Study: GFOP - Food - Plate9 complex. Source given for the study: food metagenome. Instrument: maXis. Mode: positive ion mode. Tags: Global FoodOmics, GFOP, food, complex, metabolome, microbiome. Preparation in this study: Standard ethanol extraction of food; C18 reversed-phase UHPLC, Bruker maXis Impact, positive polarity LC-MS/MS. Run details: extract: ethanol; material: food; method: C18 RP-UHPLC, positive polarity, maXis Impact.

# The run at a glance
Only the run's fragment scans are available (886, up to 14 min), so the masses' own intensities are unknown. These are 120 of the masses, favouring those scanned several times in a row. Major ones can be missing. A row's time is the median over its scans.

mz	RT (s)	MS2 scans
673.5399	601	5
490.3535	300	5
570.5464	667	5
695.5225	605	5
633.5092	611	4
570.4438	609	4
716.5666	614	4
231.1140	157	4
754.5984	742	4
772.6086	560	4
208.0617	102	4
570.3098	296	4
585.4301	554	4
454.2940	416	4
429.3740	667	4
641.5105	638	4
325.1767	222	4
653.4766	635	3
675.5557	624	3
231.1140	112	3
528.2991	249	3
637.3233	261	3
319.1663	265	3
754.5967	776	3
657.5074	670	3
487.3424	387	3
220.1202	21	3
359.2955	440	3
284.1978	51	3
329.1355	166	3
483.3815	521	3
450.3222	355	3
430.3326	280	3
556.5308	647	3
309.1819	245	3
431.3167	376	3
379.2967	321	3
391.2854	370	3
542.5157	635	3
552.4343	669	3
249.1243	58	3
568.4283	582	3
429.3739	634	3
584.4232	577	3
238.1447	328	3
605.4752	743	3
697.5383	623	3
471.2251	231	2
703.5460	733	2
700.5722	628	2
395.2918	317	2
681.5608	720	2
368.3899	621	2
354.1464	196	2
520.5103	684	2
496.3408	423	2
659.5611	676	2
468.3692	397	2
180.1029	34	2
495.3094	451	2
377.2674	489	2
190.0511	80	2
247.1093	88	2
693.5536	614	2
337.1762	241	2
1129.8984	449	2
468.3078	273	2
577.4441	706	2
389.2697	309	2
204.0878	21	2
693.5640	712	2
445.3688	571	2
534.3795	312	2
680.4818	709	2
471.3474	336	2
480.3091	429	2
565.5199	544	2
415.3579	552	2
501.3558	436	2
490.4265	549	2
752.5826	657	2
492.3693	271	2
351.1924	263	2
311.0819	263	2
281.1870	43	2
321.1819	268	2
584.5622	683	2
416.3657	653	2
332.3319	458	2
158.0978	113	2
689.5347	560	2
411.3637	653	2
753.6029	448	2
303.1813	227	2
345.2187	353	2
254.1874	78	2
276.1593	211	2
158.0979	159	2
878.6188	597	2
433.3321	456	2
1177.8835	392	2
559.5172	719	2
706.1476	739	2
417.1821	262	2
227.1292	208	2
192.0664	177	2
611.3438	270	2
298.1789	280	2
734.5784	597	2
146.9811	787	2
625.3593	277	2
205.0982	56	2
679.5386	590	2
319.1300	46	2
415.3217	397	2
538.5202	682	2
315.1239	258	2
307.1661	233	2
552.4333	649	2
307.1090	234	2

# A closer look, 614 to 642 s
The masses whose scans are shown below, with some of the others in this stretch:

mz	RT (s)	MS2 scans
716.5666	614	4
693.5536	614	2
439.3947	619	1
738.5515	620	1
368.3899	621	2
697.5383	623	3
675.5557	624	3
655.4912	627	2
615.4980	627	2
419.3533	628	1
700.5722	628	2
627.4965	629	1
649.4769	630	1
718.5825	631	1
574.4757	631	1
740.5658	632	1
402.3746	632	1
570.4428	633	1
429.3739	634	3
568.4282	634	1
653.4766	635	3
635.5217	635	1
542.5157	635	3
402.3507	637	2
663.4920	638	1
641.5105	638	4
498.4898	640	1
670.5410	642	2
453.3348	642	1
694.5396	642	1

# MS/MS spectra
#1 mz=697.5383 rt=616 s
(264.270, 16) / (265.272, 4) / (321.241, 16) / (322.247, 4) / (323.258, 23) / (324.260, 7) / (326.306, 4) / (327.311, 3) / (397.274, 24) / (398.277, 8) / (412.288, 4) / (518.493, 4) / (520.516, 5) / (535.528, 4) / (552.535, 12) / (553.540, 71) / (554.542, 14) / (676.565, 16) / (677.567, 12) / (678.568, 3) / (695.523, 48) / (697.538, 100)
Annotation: Tentative composition C42H74NaO6+. Estimated probability 0.64.
Candidates for C42H74O6 [M+Na]+, with the chance of each:
  CCCCCCC(O)CCCCCCCCCCC(=O)OC1CCC2(C)C(CCC3C2CC(O)C2(C)C(C(C)CCC(=O)O)CCC32)C1 (in silico): 0.09
  CCCCCCC(O)CCCCCCCCCCC(=O)OC1CCC2(C)C(C1)CC(O)C1C2CCC2(C)C(C(C)CCC(=O)O)CCC12 (in silico): 0.06
  not listed: 0.85
Fragment ions:
  321.241 = C18H34NaO3+
  323.258 = C18H36NaO3+
  397.274 = C24H38NaO3+
  535.528 = C39H67+
  553.540 = C39H69O+
  697.538 = precursor

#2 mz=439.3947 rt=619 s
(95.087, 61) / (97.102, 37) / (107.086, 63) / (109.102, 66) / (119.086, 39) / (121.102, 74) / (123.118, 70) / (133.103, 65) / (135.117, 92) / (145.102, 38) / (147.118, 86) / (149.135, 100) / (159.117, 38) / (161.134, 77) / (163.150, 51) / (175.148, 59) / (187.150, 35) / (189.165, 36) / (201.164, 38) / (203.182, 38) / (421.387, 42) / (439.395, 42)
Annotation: Composition C31H51O+; not identified further. Estimated probability 1.00.
Fragment ions:
  95.087 = C7H11+
  97.102 = C7H13+
  107.086 = C8H11+
  109.102 = C8H13+
  119.086 = C9H11+
  121.102 = C9H13+
  123.118 = C9H15+
  133.103 = C10H13+
  135.117 = C10H15+
  145.102 = C11H13+
  147.118 = C11H15+
  159.117 = C12H15+
  161.134 = C12H17+
  163.150 = C12H19+
  175.148 = C13H19+
  187.150 = C14H19+
  189.165 = C14H21+
  201.164 = C15H21+
  203.182 = C15H23+
  421.387 = C31H49+ (H2O lost)
  439.395 = precursor

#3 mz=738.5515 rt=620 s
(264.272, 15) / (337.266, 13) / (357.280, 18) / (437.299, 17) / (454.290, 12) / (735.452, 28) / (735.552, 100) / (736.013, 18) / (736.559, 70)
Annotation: Composition C40H77NNaO9+; not identified further. This ion alone may not settle the call.

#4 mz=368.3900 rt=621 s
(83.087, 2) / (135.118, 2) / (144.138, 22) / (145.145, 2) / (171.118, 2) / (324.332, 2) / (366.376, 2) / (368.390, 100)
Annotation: Composition C24H50NO+; not identified further. A better scan would help confirm this.

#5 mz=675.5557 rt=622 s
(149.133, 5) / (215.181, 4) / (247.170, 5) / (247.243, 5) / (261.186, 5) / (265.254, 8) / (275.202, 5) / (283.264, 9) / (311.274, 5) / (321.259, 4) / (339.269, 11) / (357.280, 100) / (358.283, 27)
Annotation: Composition C42H75O6+; not identified further. Estimated probability 0.90. Class: Steroids and steroid derivatives.
Fragment ions:
  149.133 = C11H17+
  215.181 = C16H23+
  247.170 = C16H23O2+
  247.243 = C18H31+
  261.186 = C17H25O2+
  265.254 = C18H33O+
  275.202 = C18H27O2+
  283.264 = C18H35O2+
  311.274 = C23H35+
  321.259 = C24H33+
  339.269 = C24H35O+
  357.280 = C24H37O2+

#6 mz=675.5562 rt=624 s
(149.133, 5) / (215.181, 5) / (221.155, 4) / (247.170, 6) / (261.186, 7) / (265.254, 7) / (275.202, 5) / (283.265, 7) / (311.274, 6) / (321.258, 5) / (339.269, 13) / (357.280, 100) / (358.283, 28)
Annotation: Composition C42H75O6+; not identified further. Estimated probability 0.90. Class: Steroids and steroid derivatives.
Fragment ions:
  149.133 = C11H17+
  215.181 = C16H23+
  221.155 = C14H21O2+
  247.170 = C16H23O2+
  261.186 = C17H25O2+
  265.254 = C18H33O+
  275.202 = C18H27O2+
  283.265 = C18H35O2+
  311.274 = C23H35+
  321.258 = C24H33+
  339.269 = C24H35O+
  357.280 = C24H37O2+

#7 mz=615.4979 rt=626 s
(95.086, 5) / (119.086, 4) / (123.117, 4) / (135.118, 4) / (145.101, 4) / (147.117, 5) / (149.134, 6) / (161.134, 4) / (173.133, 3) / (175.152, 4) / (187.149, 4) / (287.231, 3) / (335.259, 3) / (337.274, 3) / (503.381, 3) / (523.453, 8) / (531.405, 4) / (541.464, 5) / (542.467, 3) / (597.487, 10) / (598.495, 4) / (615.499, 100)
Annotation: Tentative composition C39H67O5+.

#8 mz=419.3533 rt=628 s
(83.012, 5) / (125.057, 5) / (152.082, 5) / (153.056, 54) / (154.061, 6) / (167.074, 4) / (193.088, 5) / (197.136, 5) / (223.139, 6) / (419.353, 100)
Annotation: By mass alone: 153.056 C8H9O3+, 83.012 C4H3O2+.

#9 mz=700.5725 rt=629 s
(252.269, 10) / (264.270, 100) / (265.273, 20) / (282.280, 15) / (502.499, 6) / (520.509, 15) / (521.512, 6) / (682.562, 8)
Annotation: Lipid: HexCer 18:1;O2/16:0 (C40H77NO8, [M+H]+).
Fragment ions:
  252.269 = C17H34N+
  264.270 = C18H34N+
  282.280 = C18H36NO+
  502.499 = C34H64NO+
  520.509 = C34H66NO2+
  682.562 = C40H76NO7+ (H2O lost)

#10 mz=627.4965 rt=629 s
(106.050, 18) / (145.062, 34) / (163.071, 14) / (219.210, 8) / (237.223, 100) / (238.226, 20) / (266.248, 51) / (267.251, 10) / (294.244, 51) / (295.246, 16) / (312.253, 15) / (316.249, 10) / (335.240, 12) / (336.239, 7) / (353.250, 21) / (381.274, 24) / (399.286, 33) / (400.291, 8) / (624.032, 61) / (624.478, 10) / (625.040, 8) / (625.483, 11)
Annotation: C35H67N2O7+; most likely C35H66N2O7 as [M+H]+. No structure assigned. Estimated probability 0.96. Class: Carboxylic acids and derivatives.
Candidates for C35H66N2O7 [M+H]+, with the chance of each:
  NAGlySer 14:0/16:0, CCCCCCCCCCCCCC(=O)OC(CCCCCCCC)CCCCCCC(=O)NCC(=O)NC(CO)C(=O)O: 0.16
  CCCCCCCCCCCCCC(=O)OC(CCCCCCCCCCCCC)CC(=O)NCC(=O)NC(CO)C(=O)O (in silico): 0.09
  CC(C)CCCCCCCCCCC(=O)OC(CCCCCCCCCCC(C)C)CC(=O)NCC(=O)NC(CO)C(=O)O (in silico): 0.06
  not listed: 0.69
Fragment ions:
  106.050 = C3H8NO3+
  145.062 = C5H9N2O3+
  163.071 = C5H11N2O4+
  237.223 = C16H29O+
  266.248 = C17H32NO+
  294.244 = C18H32NO2+
  316.249 = C17H34NO4+
  335.240 = C24H31O+
  336.239 = C16H34NO6+
  399.286 = C21H39N2O5+

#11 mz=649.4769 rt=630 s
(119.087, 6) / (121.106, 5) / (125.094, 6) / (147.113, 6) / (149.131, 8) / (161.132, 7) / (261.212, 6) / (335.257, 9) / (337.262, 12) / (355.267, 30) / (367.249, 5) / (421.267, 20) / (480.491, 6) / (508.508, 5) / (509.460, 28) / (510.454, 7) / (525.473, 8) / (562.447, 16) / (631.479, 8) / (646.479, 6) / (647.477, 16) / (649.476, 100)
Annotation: Elutes with scan 10, and the two masses fit one molecule, C35H66N2O7, as [M+H]+ there and [M+Na]+ here. From this scan alone: By mass alone: 147.113 C6H15N2O2+, 119.087 C9H11+.

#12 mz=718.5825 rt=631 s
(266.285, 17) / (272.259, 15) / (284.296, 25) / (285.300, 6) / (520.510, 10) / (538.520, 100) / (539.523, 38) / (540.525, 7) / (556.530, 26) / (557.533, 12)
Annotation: Likely the lipid HexCer 34:0;O3 (C40H79NO9, [M+H]+). Estimated probability 0.77.
Fragment ions:
  266.285 = C18H36N+
  272.259 = C16H34NO2+
  284.296 = C18H38NO+
  520.510 = C34H66NO2+
  538.520 = C34H68NO3+
  556.530 = C34H70NO4+

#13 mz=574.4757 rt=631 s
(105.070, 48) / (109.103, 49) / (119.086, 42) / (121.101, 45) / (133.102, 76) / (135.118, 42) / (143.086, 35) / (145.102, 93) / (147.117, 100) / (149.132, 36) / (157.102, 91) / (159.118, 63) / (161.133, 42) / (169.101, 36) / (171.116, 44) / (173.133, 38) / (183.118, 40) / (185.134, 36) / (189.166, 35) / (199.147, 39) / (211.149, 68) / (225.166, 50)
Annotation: By mass alone: 173.133 C13H17+, 169.101 C13H13+, 161.133 C12H17+, 159.118 C12H15+, 157.102 C12H13+, 147.117 C11H15+, 145.102 C11H13+, 143.086 C11H11+, 135.118 C10H15+, 133.102 C10H13+, 121.101 C9H13+, 119.086 C9H11+, 109.103 C8H13+, 105.070 C8H9+. Tentative formulas, best first: C38H60N3O+ 0.09.

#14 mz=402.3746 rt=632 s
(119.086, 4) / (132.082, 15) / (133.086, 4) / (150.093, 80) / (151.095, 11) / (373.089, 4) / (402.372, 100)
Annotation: Tentative formulas, best first: C27H48NO+ 0.83. Top candidate: [M+H]+ of C27H47NO. If C27H48NO+: assigned product ions: 150.093 C9H12NO+, 132.082 C9H10N+, 119.086 C9H11+.

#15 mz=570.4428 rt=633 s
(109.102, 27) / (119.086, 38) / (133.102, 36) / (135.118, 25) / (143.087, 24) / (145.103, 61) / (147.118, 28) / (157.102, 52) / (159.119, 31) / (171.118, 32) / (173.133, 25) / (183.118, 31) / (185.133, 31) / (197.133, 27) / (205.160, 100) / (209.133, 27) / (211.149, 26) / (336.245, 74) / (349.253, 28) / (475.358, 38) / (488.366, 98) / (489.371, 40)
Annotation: By mass alone: 173.133 C13H17+, 171.118 C13H15+, 159.119 C12H15+, 157.102 C12H13+, 147.118 C11H15+, 145.103 C11H13+, 143.087 C11H11+, 135.118 C10H15+, 133.102 C10H13+, 119.086 C9H11+, 109.102 C8H13+.

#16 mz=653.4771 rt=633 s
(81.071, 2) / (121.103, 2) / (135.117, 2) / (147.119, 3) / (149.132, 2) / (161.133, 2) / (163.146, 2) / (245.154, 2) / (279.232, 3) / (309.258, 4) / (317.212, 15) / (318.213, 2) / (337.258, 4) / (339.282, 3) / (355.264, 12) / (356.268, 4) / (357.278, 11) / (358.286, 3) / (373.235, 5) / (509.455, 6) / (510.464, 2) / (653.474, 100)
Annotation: By mass alone: 161.133 C12H17+, 135.117 C10H15+, 121.103 C9H13+, 81.071 C6H9+.

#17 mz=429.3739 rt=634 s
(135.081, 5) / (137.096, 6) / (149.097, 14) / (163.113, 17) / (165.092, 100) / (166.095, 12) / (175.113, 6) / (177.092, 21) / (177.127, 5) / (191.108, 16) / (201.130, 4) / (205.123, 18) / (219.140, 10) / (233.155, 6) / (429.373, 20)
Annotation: Composition C29H49O2+; not identified further. Estimated probability 0.96.
Fragment ions:
  135.081 = C9H11O+
  137.096 = C9H13O+
  149.097 = C10H13O+
  163.113 = C11H15O+
  165.092 = C10H13O2+
  175.113 = C12H15O+
  177.092 = C11H13O2+
  177.127 = C12H17O+
  191.108 = C12H15O2+
  205.123 = C13H17O2+
  219.140 = C14H19O2+
  233.155 = C15H21O2+
  429.373 = precursor

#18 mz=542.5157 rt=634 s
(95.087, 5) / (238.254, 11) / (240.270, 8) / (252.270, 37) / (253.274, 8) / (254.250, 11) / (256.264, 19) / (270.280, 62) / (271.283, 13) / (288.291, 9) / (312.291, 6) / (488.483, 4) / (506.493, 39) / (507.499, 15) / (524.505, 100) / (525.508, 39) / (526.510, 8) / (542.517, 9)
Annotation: C33H68NO4+; most likely C33H67NO4 as [M+H]+. No structure assigned. Estimated probability 0.97. Class: Sphingolipids.
Fragment ions:
  238.254 = C16H32N+
  240.270 = C16H34N+
  252.270 = C17H34N+
  254.250 = C16H32NO+
  256.264 = C16H34NO+
  270.280 = C17H36NO+
  288.291 = C17H38NO2+
  312.291 = C19H38NO2+
  488.483 = C33H62NO+ (3 H2O lost)
  524.505 = C33H66NO3+ (H2O lost)
  542.517 = precursor

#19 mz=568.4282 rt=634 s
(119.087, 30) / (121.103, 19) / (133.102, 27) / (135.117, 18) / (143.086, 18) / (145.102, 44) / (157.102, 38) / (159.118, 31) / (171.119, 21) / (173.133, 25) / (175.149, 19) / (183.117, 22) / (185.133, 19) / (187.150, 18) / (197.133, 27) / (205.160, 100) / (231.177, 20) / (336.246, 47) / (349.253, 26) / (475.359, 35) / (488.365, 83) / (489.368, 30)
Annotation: By mass alone: 173.133 C13H17+, 171.119 C13H15+, 159.118 C12H15+, 157.102 C12H13+, 145.102 C11H13+, 143.086 C11H11+, 133.102 C10H13+, 121.103 C9H13+, 119.087 C9H11+. Tentative formulas, best first: C38H54N3O+ 0.11.

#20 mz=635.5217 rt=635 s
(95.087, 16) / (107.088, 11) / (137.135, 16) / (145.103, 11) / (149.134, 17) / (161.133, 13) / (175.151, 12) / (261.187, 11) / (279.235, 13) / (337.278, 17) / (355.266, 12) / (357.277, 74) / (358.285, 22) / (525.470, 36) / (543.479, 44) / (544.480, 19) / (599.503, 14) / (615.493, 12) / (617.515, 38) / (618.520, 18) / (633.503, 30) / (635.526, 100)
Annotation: Precursor loses H2O to 617.515, 2 H2O to 599.503. By mass alone: 161.133 C12H17+, 149.134 C11H17+, 145.103 C11H13+, 95.087 C7H11+.

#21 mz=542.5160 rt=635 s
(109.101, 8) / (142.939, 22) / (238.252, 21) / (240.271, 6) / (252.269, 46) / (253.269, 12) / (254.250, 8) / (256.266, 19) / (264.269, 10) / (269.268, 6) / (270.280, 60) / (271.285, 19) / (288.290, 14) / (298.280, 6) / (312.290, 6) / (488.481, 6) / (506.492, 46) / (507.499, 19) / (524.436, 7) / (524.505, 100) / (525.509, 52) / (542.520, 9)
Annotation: C33H68NO4+; most likely C33H67NO4 as [M+H]+. No structure assigned. Estimated probability 0.95. Class: Sphingolipids.
Fragment ions:
  109.101 = C8H13+
  240.271 = C16H34N+
  252.269 = C17H34N+
  254.250 = C16H32NO+
  256.266 = C16H34NO+
  264.269 = C18H34N+
  270.280 = C17H36NO+
  288.290 = C17H38NO2+
  312.290 = C19H38NO2+
  524.505 = C33H66NO3+ (H2O lost)
  542.520 = precursor

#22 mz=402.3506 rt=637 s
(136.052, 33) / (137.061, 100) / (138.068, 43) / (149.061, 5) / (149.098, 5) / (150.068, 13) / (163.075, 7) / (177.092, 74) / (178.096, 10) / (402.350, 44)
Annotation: Tentative formulas, best first: C23H49NO2P+ 0.10.

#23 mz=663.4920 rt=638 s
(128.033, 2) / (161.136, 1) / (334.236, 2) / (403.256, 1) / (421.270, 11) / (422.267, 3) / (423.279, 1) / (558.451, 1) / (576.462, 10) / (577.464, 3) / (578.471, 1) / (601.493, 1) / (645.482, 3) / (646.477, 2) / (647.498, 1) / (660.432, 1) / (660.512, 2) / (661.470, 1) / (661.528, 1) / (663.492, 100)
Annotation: [M+Na]+ of C36H68N2O7; a weak lead is Topostin D (D640), CCCCCCCCCCCCCC(CC(=O)NCC(=O)NC(CO)C(=O)O)OC(=O)CCCCCCCCCCCC(C)C or something close to it. Estimated probability 0.52. Class: Carboxylic acids and derivatives.
Fragment ions:
  128.033 = C3H7NNaO3+
  334.236 = C18H33NNaO3+
  421.270 = C21H38N2NaO5+
  423.279 = C24H39O6+
  558.451 = C33H61NNaO4+
  576.462 = C33H63NNaO5+ (C3H5NO2 lost)
  601.493 = C35H66N2NaO4+ (CH2O3 lost)
  645.482 = C36H66N2NaO6+ (H2O lost)
  663.492 = precursor

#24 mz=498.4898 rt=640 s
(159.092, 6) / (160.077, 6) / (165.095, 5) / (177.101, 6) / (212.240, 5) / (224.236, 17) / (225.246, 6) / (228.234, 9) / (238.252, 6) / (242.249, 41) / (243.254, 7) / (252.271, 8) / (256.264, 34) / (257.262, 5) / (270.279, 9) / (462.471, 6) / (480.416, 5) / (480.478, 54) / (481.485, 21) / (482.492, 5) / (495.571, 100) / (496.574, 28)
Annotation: Tentative composition C31H64NO3+.

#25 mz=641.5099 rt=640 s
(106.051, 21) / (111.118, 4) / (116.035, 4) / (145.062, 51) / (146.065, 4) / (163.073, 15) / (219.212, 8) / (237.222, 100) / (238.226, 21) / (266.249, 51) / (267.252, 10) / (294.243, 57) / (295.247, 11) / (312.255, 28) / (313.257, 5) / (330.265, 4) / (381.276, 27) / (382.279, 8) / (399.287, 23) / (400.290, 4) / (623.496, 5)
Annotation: Appears at about the same time as scan 23, and together they fit one molecule, C36H68N2O7, as [M+Na]+ there and [M+H]+ here. That would make the ion C36H69N2O7+.
Candidates for C36H68N2O7 [M+H]+, with the chance of each:
  Topostin D (D640), CCCCCCCCCCCCCC(CC(=O)NCC(=O)NC(CO)C(=O)O)OC(=O)CCCCCCCCCCCC(C)C: 0.21
  CC(C)CCCCCCCCCCCC(=O)OC(CCCCCCCCCCC(C)C)CC(=O)NCC(=O)NC(CO)C(=O)O: 0.20
  NAGlySer 15:0/16:0, CCCCCCCCCCCCCCC(=O)OC(CCCCCCCC)CCCCCCC(=O)NCC(=O)NC(CO)C(=O)O: 0.13
  not listed: 0.46
Fragment ions:
  106.051 = C3H8NO3+
  111.118 = C8H15+
  116.035 = C4H6NO3+
  145.062 = C5H9N2O3+
  163.073 = C5H11N2O4+
  219.212 = C16H27+
  237.222 = C16H29O+
  266.249 = C17H32NO+
  294.243 = C18H32NO2+
  312.255 = C18H34NO3+
  330.265 = C18H36NO4+
  381.276 = C21H37N2O4+
  399.287 = C21H39N2O5+

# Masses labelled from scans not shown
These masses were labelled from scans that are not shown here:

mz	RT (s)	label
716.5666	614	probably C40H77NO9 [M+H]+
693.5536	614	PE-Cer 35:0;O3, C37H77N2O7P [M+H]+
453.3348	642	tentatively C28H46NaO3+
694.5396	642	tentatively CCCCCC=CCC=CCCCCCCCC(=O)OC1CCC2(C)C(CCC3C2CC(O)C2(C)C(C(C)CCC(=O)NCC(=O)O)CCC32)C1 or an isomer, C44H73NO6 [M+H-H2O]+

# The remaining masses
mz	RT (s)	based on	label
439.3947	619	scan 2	C31H51O+
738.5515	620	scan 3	probably C40H77NNaO9+
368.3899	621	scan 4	probably C24H50NO+
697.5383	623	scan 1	tentatively C42H74NaO6+
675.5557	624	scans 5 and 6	C42H75O6+
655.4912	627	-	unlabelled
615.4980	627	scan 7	tentatively C39H67O5+
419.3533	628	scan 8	unlabelled
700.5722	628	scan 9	HexCer 18:1;O2/16:0, C40H77NO8 [M+H]+
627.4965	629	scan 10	probably C35H66N2O7 [M+H]+
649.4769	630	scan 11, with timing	probably [M+Na]+ of the molecule that gives 627.4965 (C35H66N2O7)
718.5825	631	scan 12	likely HexCer 34:0;O3, C40H79NO9 [M+H]+
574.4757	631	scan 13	unlabelled
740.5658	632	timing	probably [M+Na]+ of the molecule that gives 718.5825 (likely HexCer 34:0;O3)
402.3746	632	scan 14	unlabelled
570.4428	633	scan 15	unlabelled
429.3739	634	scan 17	C29H49O2+
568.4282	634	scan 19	unlabelled
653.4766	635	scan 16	unlabelled
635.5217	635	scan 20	unlabelled
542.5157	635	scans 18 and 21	probably C33H67NO4 [M+H]+
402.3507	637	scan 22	unlabelled
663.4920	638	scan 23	tentatively Topostin D (D640) or an isomer, C36H68N2O7 [M+Na]+
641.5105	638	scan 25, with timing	probably [M+H]+ of the molecule that gives 663.4920 (tentatively Topostin D (D640) or an isomer)
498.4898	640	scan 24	tentatively C31H64NO3+
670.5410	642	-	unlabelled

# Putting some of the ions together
- At 629 s, 2 masses probably come from one molecule, C35H66N2O7: 627.4965 [M+H]+ and 649.4769 [M+Na]+.
- At 631 s, 2 masses probably come from one molecule, likely HexCer 34:0;O3 (C40H79NO9): 718.5825 [M+H]+ and 740.5658 [M+Na]+.
- At 638 s, 2 masses probably come from one molecule, tentatively Topostin D (D640) or an isomer (C36H68N2O7): 663.4920 [M+Na]+ and 641.5105 [M+H]+.